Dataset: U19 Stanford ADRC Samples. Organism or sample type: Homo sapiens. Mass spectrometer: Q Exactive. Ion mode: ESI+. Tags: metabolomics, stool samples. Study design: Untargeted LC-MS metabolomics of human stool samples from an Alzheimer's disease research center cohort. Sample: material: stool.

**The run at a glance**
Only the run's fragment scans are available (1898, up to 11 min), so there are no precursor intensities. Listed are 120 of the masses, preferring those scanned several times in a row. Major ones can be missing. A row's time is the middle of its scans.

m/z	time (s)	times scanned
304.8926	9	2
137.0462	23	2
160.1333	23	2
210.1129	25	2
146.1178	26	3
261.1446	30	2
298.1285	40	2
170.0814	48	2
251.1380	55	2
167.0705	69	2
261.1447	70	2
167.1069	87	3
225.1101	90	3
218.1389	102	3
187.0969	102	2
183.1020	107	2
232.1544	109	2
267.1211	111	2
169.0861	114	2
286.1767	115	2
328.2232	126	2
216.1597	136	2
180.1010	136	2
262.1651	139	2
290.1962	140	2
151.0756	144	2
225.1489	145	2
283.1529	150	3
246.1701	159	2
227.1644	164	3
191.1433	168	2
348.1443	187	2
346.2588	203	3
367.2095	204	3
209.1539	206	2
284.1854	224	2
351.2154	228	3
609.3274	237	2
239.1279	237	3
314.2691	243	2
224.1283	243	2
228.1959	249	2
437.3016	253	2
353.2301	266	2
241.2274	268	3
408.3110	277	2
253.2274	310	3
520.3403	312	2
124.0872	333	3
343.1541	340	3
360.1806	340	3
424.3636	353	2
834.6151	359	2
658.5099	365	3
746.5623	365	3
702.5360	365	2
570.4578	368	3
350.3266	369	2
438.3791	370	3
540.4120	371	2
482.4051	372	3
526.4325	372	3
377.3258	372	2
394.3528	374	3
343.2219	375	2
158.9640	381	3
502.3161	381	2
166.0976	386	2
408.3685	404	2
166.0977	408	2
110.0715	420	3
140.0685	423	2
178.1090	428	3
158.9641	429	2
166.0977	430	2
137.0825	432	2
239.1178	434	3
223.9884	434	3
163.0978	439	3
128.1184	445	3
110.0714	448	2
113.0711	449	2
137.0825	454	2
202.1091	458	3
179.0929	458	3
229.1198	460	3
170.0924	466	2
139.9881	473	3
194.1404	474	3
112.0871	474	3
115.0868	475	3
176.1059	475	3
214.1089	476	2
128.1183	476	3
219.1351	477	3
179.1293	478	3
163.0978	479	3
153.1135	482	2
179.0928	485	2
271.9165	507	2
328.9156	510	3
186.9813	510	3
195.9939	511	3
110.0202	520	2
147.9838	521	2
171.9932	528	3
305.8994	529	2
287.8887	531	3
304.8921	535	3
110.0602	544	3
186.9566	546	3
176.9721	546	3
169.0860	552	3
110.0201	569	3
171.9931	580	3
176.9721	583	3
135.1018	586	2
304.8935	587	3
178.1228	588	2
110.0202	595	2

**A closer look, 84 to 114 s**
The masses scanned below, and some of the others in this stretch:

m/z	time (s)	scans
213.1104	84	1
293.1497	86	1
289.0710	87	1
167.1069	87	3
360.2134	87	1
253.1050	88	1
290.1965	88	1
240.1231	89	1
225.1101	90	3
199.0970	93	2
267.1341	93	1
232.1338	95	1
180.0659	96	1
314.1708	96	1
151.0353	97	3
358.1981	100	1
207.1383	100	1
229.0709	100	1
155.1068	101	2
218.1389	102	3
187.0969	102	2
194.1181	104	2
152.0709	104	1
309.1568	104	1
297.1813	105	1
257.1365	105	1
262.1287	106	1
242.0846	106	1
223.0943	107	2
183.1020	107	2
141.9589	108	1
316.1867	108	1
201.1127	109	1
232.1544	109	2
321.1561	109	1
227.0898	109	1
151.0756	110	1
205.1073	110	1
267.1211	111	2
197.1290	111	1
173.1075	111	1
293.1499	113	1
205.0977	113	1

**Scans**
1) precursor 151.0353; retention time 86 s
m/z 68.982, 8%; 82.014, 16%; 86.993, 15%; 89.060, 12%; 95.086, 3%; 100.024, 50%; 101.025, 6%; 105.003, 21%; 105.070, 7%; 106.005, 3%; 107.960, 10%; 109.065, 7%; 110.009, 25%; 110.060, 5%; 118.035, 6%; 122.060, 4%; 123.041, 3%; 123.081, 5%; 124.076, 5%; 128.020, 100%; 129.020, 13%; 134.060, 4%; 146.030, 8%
Reads as magnesium adduct ion (MgC5H7N2O2+). Confidence 0.79.

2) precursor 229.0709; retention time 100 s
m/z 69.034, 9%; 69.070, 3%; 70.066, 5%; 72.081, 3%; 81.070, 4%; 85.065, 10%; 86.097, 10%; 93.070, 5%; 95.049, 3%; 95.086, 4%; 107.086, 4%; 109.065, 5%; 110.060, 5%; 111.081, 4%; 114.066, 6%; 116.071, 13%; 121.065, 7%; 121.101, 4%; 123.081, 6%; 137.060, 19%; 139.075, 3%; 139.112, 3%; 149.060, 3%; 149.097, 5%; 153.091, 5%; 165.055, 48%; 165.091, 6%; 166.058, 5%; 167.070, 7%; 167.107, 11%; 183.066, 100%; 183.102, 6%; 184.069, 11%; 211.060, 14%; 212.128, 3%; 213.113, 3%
Best formula C10H12O6 as [M+H]+; not identified further.
Assigned peaks:
- 69.034 = C4H5O+ loss of C6H8O5
- 81.070 = C6H9+ loss of C4H4O6
- 85.065 = C5H9O+ loss of C5H4O5
- 93.070 = C7H9+ loss of C3H4O6
- 107.086 = C8H11+ loss of C2H2O6
- 109.065 = C7H9O+ loss of C3H4O5
- 121.065 = C8H9O+ loss of C2H4O5
- 123.081 = C8H11O+ loss of C2H2O5
- 137.060 = C8H9O2+ loss of C2H4O4
- 165.055 = C9H9O3+ loss of CH2O2 + H2O
- 167.070 = C9H11O3+ loss of CH2O3
- 183.066 = C9H11O4+ loss of CH2O2
- 211.060 = C10H11O5+ loss of H2O

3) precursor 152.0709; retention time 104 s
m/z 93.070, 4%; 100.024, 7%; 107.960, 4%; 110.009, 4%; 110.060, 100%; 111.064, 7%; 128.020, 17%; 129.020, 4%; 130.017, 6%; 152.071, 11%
Likely Acetaminophen, CC(=O)Nc1ccc(O)cc1 or a close isomer (C8H9NO2, [M+H]+). Confidence 0.88.
Candidates for C8H9NO2 [M+H]+, with the chance of each:
- 0.47 Acetaminophen, CC(=O)Nc1ccc(O)cc1
- 0.53 other
Assigned peaks:
- 93.070 = C7H9+ loss of CHNO2
- 110.060 = C6H8NO+ loss of C2H2O
- 152.071 = C8H10NO2+ precursor

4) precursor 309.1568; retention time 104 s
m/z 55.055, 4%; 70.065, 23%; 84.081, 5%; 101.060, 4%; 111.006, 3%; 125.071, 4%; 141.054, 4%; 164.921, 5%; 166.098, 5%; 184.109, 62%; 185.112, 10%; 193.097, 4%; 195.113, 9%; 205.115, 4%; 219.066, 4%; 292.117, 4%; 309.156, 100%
Ion formula probably C14H21N4O4+. This scan alone may not settle the call. Confidence 0.71.
Candidates for C14H20N4O4 [M+H]+, with the chance of each:
- 0.16 O=C1NCC(=O)N2CCCC2C(=O)NCC(=O)N2CCCC12
- 0.05 O=C1CNC(=O)C2CCCN2C(=O)C2CCCN2C(=O)CN1 (in silico)
- 0.79 other
Assigned peaks:
- 55.055 = C4H7+
- 70.065 = C4H8N+
- 84.081 = C5H10N+
- 101.060 = C5H9O2+
- 125.071 = C6H9N2O+ loss of C8H12N2O3
- 141.054 = C7H9O3+ loss of C7H12N4O
- 166.098 = C8H12N3O+ loss of C6H9NO3
- 184.109 = C8H14N3O2+ loss of C6H7NO2
- 193.097 = C10H13N2O2+ loss of C4H8N2O2
- 195.113 = C10H15N2O2+ loss of C4H6N2O2
- 219.066 = C12H11O4+ loss of C2H10N4
- 309.156 = C14H21N4O4+ precursor

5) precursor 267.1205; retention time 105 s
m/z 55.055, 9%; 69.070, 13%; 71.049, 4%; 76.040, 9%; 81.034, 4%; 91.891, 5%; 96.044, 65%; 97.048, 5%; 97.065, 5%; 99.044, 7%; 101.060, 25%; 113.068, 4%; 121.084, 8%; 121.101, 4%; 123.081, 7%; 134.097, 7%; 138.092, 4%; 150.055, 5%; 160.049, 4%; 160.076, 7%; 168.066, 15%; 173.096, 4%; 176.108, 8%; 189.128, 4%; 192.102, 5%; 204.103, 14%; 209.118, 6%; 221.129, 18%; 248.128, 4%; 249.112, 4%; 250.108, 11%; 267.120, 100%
Ion formula probably C12H20NaO5+. This spectrum alone may not be enough to confirm it.

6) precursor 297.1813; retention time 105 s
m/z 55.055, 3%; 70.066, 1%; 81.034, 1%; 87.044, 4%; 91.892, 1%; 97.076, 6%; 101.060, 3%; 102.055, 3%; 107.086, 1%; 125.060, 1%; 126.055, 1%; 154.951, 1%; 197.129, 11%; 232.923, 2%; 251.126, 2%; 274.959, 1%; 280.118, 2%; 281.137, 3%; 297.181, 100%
Ion C15H25N2O4+, likely [M+H]+ of C15H24N2O4; structure open. Confidence 0.81.
Assigned peaks:
- 55.055 = C4H7+
- 70.066 = C4H8N+
- 81.034 = C5H5O+
- 87.044 = C4H7O2+
- 97.076 = C5H9N2+
- 101.060 = C5H9O2+ loss of C10H16N2O2
- 102.055 = C4H8NO2+ loss of C11H17NO2
- 107.086 = C8H11+ loss of C7H14N2O4
- 125.060 = C7H9O2+ loss of C8H16N2O2
- 126.055 = C6H8NO2+ loss of C9H17NO2
- 197.129 = C10H17N2O2+ loss of C5H8O2
- 297.181 = C15H25N2O4+ precursor

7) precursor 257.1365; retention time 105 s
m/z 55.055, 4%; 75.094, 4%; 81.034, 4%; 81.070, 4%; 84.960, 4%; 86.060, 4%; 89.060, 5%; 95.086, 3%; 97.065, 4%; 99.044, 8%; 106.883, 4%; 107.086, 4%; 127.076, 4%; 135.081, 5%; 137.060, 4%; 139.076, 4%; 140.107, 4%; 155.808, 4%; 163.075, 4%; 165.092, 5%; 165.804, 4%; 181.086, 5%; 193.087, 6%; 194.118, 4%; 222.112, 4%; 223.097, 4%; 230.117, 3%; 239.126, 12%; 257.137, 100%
Ion C11H22NaO5+, likely [M+Na]+ of C11H22O5; structure open. This scan alone may not settle the call. Confidence 0.72.
Assigned peaks:
- 55.055 = C4H7+
- 81.034 = C5H5O+
- 81.070 = C6H9+
- 89.060 = C4H9O2+ loss of C7H13NaO3
- 95.086 = C7H11+
- 97.065 = C6H9O+
- 99.044 = C5H7O2+
- 107.086 = C8H11+
- 127.076 = C7H11O2+
- 135.081 = C9H11O+
- 137.060 = C8H9O2+
- 139.076 = C8H11O2+
- 165.092 = C10H13O2+
- 239.126 = C11H20NaO4+ loss of H2O
- 257.137 = C11H22NaO5+ precursor

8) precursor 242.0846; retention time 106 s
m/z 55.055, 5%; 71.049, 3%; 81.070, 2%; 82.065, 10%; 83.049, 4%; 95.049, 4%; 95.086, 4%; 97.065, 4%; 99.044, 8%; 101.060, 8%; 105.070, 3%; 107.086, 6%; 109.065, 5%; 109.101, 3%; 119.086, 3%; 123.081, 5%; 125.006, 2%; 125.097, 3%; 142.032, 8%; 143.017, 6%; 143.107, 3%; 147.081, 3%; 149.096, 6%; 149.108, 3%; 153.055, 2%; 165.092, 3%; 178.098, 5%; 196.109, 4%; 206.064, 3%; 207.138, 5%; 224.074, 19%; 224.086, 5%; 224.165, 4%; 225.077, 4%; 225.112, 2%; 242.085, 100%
Ion formula probably C11H16NO3S+. Confidence 0.78.
Assigned peaks:
- 55.055 = C4H7+ loss of C7H9NO3S
- 71.049 = C4H7O+ loss of C7H9NO2S
- 81.070 = C6H9+ loss of C5H7NO3S
- 82.065 = C5H8N+ loss of C6H8O3S
- 83.049 = C5H7O+ loss of C6H9NO2S
- 95.049 = C6H7O+ loss of C5H9NO2S
- 95.086 = C7H11+ loss of C4H5NO3S
- 97.065 = C6H9O+ loss of C5H7NO2S
- 99.044 = C5H7O2+ loss of C6H9NOS
- 101.060 = C5H9O2+ loss of C6H7NOS
- 105.070 = C8H9+ loss of C3H7NO3S
- 107.086 = C8H11+ loss of C3H5NO3S
- 109.065 = C7H9O+ loss of C4H7NO2S
- 109.101 = C8H13+ loss of C3H3NO3S
- 119.086 = C9H11+ loss of C2H5NO3S
- 123.081 = C8H11O+ loss of C3H5NO2S
- 125.006 = C6H5OS+ loss of C5H11NO2
- 125.097 = C8H13O+ loss of C3H3NO2S
- 142.032 = C6H8NOS+ loss of C5H8O2
- 143.017 = C6H7O2S+ loss of C5H9NO
- 143.107 = C8H15O2+ loss of C3HNOS
- 147.081 = C10H11O+ loss of CH5NO2S
- 149.096 = C10H13O+ loss of CH3NO2S
- 153.055 = C8H9O3+ loss of C3H7NS
- 165.092 = C10H13O2+ loss of CH3NOS
- 196.109 = C11H16O3+•
- 206.064 = C11H12NOS+ loss of 2 H2O
- 224.074 = C11H14NO2S+ loss of H2O
- 242.085 = C11H16NO3S+ precursor

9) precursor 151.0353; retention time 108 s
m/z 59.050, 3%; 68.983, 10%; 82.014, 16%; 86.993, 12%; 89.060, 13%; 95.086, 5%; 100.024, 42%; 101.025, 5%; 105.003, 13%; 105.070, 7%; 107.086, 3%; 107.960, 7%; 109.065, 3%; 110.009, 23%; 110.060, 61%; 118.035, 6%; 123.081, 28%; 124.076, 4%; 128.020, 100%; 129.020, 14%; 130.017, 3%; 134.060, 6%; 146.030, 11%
Reads as magnesium adduct ion (MgC5H7N2O2+). This scan alone may not settle the call. Confidence 0.77.

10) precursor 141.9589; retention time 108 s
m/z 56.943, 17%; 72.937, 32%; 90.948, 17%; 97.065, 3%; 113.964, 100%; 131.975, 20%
Likely inorganic or metal-containing ion. Confidence 0.80.

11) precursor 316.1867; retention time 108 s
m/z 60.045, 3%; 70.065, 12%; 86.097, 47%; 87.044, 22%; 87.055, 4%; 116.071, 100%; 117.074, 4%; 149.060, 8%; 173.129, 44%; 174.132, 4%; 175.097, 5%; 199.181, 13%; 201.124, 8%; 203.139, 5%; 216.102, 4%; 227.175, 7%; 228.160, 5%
Ion C14H26N3O5+, likely [M+H]+ of C14H25N3O5; structure open. Confidence 0.96. Likely class: Carboxylic acids and derivatives.
Candidates for C14H25N3O5 [M+H]+, with the chance of each:
- 0.17 Ser-Ile-Pro, CCC(C)C(NC(=O)C(N)CO)C(=O)N1CCCC1C(=O)O
- 0.05 Ser-Leu-Pro, CC(C)CC(NC(=O)C(N)CO)C(=O)N1CCCC1C(=O)O
- 0.05 Ile-Ser-Pro, CCC(C)C(N)C(=O)NC(CO)C(=O)N1CCCC1C(=O)O
- 0.73 other
Assigned peaks:
- 70.065 = C4H8N+
- 86.097 = C5H12N+
- 87.044 = C4H7O2+
- 116.071 = C5H10NO2+
- 149.060 = C9H9O2+
- 173.129 = C8H17N2O2+ loss of C6H9NO3
- 175.097 = C8H15O4+ loss of C6H11N3O
- 199.181 = C11H23N2O+ loss of C3H3NO4
- 201.124 = C9H17N2O3+ loss of C5H9NO2
- 203.139 = C9H19N2O3+ loss of C5H7NO2
- 216.102 = C13H14NO2+
- 227.175 = C12H23N2O2+ loss of C2H3NO3
- 228.160 = C12H22NO3+ loss of C2H4N2O2

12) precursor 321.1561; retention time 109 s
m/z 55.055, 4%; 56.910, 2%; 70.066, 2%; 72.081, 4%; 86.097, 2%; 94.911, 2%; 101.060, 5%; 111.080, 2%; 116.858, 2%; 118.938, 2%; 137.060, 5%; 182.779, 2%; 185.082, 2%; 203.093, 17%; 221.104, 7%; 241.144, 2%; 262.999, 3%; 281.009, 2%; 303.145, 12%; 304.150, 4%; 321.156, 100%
Ion formula probably C15H21N4O4+. This scan alone may not settle the call. Confidence 0.74.
Assigned peaks:
- 55.055 = C4H7+
- 70.066 = C4H8N+
- 72.081 = C4H10N+
- 86.097 = C5H12N+
- 101.060 = C5H9O2+
- 111.080 = C7H11O+
- 137.060 = C8H9O2+ loss of C7H12N4O2
- 203.093 = C10H11N4O+ loss of C5H10O3
- 221.104 = C10H13N4O2+ loss of C5H8O2
- 303.145 = C15H19N4O3+ loss of H2O
- 321.156 = C15H21N4O4+ precursor

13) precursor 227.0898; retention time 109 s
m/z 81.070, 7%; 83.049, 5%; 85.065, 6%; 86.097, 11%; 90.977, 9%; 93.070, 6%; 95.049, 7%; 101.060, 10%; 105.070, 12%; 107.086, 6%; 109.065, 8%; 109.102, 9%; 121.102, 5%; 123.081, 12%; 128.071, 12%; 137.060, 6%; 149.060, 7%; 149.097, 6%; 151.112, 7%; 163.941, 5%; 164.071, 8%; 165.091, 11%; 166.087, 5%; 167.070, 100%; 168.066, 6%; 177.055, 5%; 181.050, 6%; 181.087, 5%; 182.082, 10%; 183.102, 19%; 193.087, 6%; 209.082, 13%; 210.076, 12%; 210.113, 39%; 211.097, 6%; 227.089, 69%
Fragments with one fitting formula: 168.066 C8H10NO3+, 105.070 C8H9+, 101.060 C5H9O2+, 95.049 C6H7O+, 93.070 C7H9+, 85.065 C5H9O+, 81.070 C6H9+.

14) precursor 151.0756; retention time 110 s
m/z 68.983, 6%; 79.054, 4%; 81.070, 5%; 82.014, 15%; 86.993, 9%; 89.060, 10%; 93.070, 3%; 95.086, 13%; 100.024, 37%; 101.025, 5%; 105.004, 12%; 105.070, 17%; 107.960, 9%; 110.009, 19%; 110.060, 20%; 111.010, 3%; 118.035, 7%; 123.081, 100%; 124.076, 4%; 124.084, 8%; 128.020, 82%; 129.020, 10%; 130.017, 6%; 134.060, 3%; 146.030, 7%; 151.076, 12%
Composition C9H11O2+; not identified further. Much of the strong signal is not assigned to this ion.

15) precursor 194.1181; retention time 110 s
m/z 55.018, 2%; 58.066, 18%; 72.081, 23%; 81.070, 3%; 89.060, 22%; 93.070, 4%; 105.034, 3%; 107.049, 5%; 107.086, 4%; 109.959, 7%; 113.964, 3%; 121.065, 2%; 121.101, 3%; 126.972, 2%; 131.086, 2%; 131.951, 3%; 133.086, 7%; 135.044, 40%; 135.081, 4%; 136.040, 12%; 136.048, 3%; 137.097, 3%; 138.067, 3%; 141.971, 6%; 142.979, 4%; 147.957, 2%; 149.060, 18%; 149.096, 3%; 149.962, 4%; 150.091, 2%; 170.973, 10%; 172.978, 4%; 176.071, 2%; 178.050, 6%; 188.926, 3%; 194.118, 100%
Ion C11H16NO2+, likely [M+H]+ of C11H15NO2; structure open. Confidence 0.84.
Assigned peaks:
- 55.018 = C3H3O+ loss of C8H13NO
- 58.066 = C3H8N+ loss of C8H8O2
- 72.081 = C4H10N+ loss of C7H6O2
- 81.070 = C6H9+ loss of C5H7NO2
- 93.070 = C7H9+ loss of C4H7NO2
- 105.034 = C7H5O+ loss of C4H11NO
- 107.049 = C7H7O+ loss of C4H9NO
- 107.086 = C8H11+ loss of C3H5NO2
- 121.065 = C8H9O+ loss of C3H7NO
- 121.101 = C9H13+ loss of C2H3NO2
- 131.086 = C10H11+ loss of CH5NO2
- 135.044 = C8H7O2+ loss of C3H9N
- 135.081 = C9H11O+ loss of C2H5NO
- 136.040 = C7H6NO2+ loss of C4H10
- 137.097 = C9H13O+ loss of C2H3NO
- 149.060 = C9H9O2+ loss of C2H7N
- 149.096 = C10H13O+ loss of CH3NO
- 150.091 = C9H12NO+ loss of C2H4O
- 194.118 = C11H16NO2+ precursor

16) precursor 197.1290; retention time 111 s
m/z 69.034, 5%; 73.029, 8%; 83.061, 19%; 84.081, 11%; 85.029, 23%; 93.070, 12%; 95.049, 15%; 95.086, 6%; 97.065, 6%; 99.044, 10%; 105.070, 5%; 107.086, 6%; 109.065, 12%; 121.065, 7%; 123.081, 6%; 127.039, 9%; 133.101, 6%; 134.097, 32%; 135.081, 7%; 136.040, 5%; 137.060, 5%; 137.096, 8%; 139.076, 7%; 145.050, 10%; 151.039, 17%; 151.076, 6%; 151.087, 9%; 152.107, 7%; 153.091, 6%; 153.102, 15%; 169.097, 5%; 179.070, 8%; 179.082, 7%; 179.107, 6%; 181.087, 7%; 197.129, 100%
Mass differences fit C2H4 to 169.097, CH3NO to 152.107, C2H6O to 151.087. Candidate ion formulas, none certain: C10H17N2O2+, score 0.69. Under C10H17N2O2+: assigned product ions: 169.097 C8H13N2O2+, 153.102 C8H13N2O+, 153.091 C9H13O2+, 152.107 C9H14NO+, 151.087 C8H11N2O+, 151.076 C9H11O2+, 139.076 C8H11O2+, 137.096 C9H13O+, 137.060 C8H9O2+, 135.081 C9H11O+, 134.097 C9H12N+, 123.081 C8H11O+, 121.065 C8H9O+, 109.065 C7H9O+, 107.086 C8H11+, 105.070 C8H9+, 99.044 C5H7O2+, 97.065 C6H9O+, 95.086 C7H11+, 95.049 C6H7O+, 93.070 C7H9+, 85.029 C4H5O2+, 84.081 C5H10N+, 83.061 C4H7N2+, 73.029 C3H5O2+, 69.034 C4H5O+.

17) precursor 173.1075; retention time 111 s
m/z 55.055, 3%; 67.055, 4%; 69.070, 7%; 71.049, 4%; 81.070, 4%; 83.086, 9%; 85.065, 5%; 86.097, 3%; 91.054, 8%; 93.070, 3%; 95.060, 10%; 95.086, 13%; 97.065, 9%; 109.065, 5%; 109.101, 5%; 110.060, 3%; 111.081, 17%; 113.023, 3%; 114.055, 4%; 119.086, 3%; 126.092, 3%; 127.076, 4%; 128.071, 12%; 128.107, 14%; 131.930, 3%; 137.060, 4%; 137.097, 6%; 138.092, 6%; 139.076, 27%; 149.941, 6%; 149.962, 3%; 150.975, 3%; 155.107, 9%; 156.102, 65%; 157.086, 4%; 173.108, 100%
Ion formula probably C11H13N2+. Much of the strong signal is not assigned to this ion.

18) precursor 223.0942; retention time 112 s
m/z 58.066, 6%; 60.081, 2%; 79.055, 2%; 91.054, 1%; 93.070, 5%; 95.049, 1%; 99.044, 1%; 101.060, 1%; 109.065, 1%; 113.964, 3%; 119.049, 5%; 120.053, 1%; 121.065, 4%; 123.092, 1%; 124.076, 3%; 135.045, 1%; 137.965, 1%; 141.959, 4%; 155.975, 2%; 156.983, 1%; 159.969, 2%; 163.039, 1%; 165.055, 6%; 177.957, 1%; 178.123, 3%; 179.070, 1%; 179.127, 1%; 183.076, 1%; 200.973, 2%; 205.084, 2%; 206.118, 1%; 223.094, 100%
Ion C10H16NaO4+, likely [M+Na]+ of C10H16O4; structure open.

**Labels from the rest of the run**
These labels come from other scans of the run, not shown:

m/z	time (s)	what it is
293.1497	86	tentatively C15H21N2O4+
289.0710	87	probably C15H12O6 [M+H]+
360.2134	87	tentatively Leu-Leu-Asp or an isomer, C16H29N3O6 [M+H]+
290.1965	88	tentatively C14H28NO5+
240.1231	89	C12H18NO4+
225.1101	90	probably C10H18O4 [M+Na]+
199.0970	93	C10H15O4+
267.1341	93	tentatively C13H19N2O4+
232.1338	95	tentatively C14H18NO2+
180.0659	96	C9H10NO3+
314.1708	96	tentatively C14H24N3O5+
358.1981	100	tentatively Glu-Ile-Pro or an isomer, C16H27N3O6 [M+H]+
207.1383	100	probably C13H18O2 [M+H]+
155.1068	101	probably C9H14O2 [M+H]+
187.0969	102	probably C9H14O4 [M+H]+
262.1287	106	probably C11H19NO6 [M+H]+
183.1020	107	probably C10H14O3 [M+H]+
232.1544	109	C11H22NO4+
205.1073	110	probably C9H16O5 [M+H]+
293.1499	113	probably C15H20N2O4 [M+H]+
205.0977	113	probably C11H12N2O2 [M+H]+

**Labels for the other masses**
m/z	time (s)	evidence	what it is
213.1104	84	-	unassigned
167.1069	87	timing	probably [M+H-2H2O]+ of the molecule that gives 225.1101 (C10H18O4)
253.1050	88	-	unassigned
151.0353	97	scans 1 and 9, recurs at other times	probably a magnesium adduct ion (perhaps background, or a peak's tail)
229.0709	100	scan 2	probably C10H12O6 [M+H]+
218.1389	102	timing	probably [M+NH4]+ of the molecule that gives 223.0943 (C10H16O4)
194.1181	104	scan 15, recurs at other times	probably C11H15NO2 [M+H]+ (perhaps background, or a peak's tail)
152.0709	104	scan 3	likely Acetaminophen or an isomer, C8H9NO2 [M+H]+
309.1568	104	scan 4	tentatively C14H21N4O4+
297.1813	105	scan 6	probably C15H24N2O4 [M+H]+
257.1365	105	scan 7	probably C11H22O5 [M+Na]+
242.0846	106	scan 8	tentatively C11H16NO3S+
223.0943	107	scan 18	probably C10H16O4 [M+Na]+
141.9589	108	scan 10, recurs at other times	probably an inorganic or metal-containing ion (perhaps background, or a peak's tail)
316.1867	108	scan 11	probably C14H25N3O5 [M+H]+
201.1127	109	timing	probably [M+H]+ of the molecule that gives 223.0943 (C10H16O4)
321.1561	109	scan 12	tentatively C15H21N4O4+
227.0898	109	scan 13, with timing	probably [M+Na]+ of the molecule that gives 205.1073 (C9H16O5)
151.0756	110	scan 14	probably C9H11O2+ (the spectrum may be mixed)
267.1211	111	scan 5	tentatively C12H20NaO5+
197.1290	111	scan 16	unassigned
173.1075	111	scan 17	tentatively C11H13N2+ (the spectrum may be mixed)

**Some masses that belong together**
- At 90 s, 2 masses probably come from one molecule, C10H18O4: 225.1101 [M+Na]+ and 167.1069 [M+H-2H2O]+.
- At 107 s, 3 masses probably come from one molecule, C10H16O4: 223.0943 [M+Na]+, 201.1127 [M+H]+ and 218.1389 [M+NH4]+.
- At 110 s, 2 masses probably come from one molecule, C9H16O5: 205.1073 [M+H]+ and 227.0898 [M+Na]+.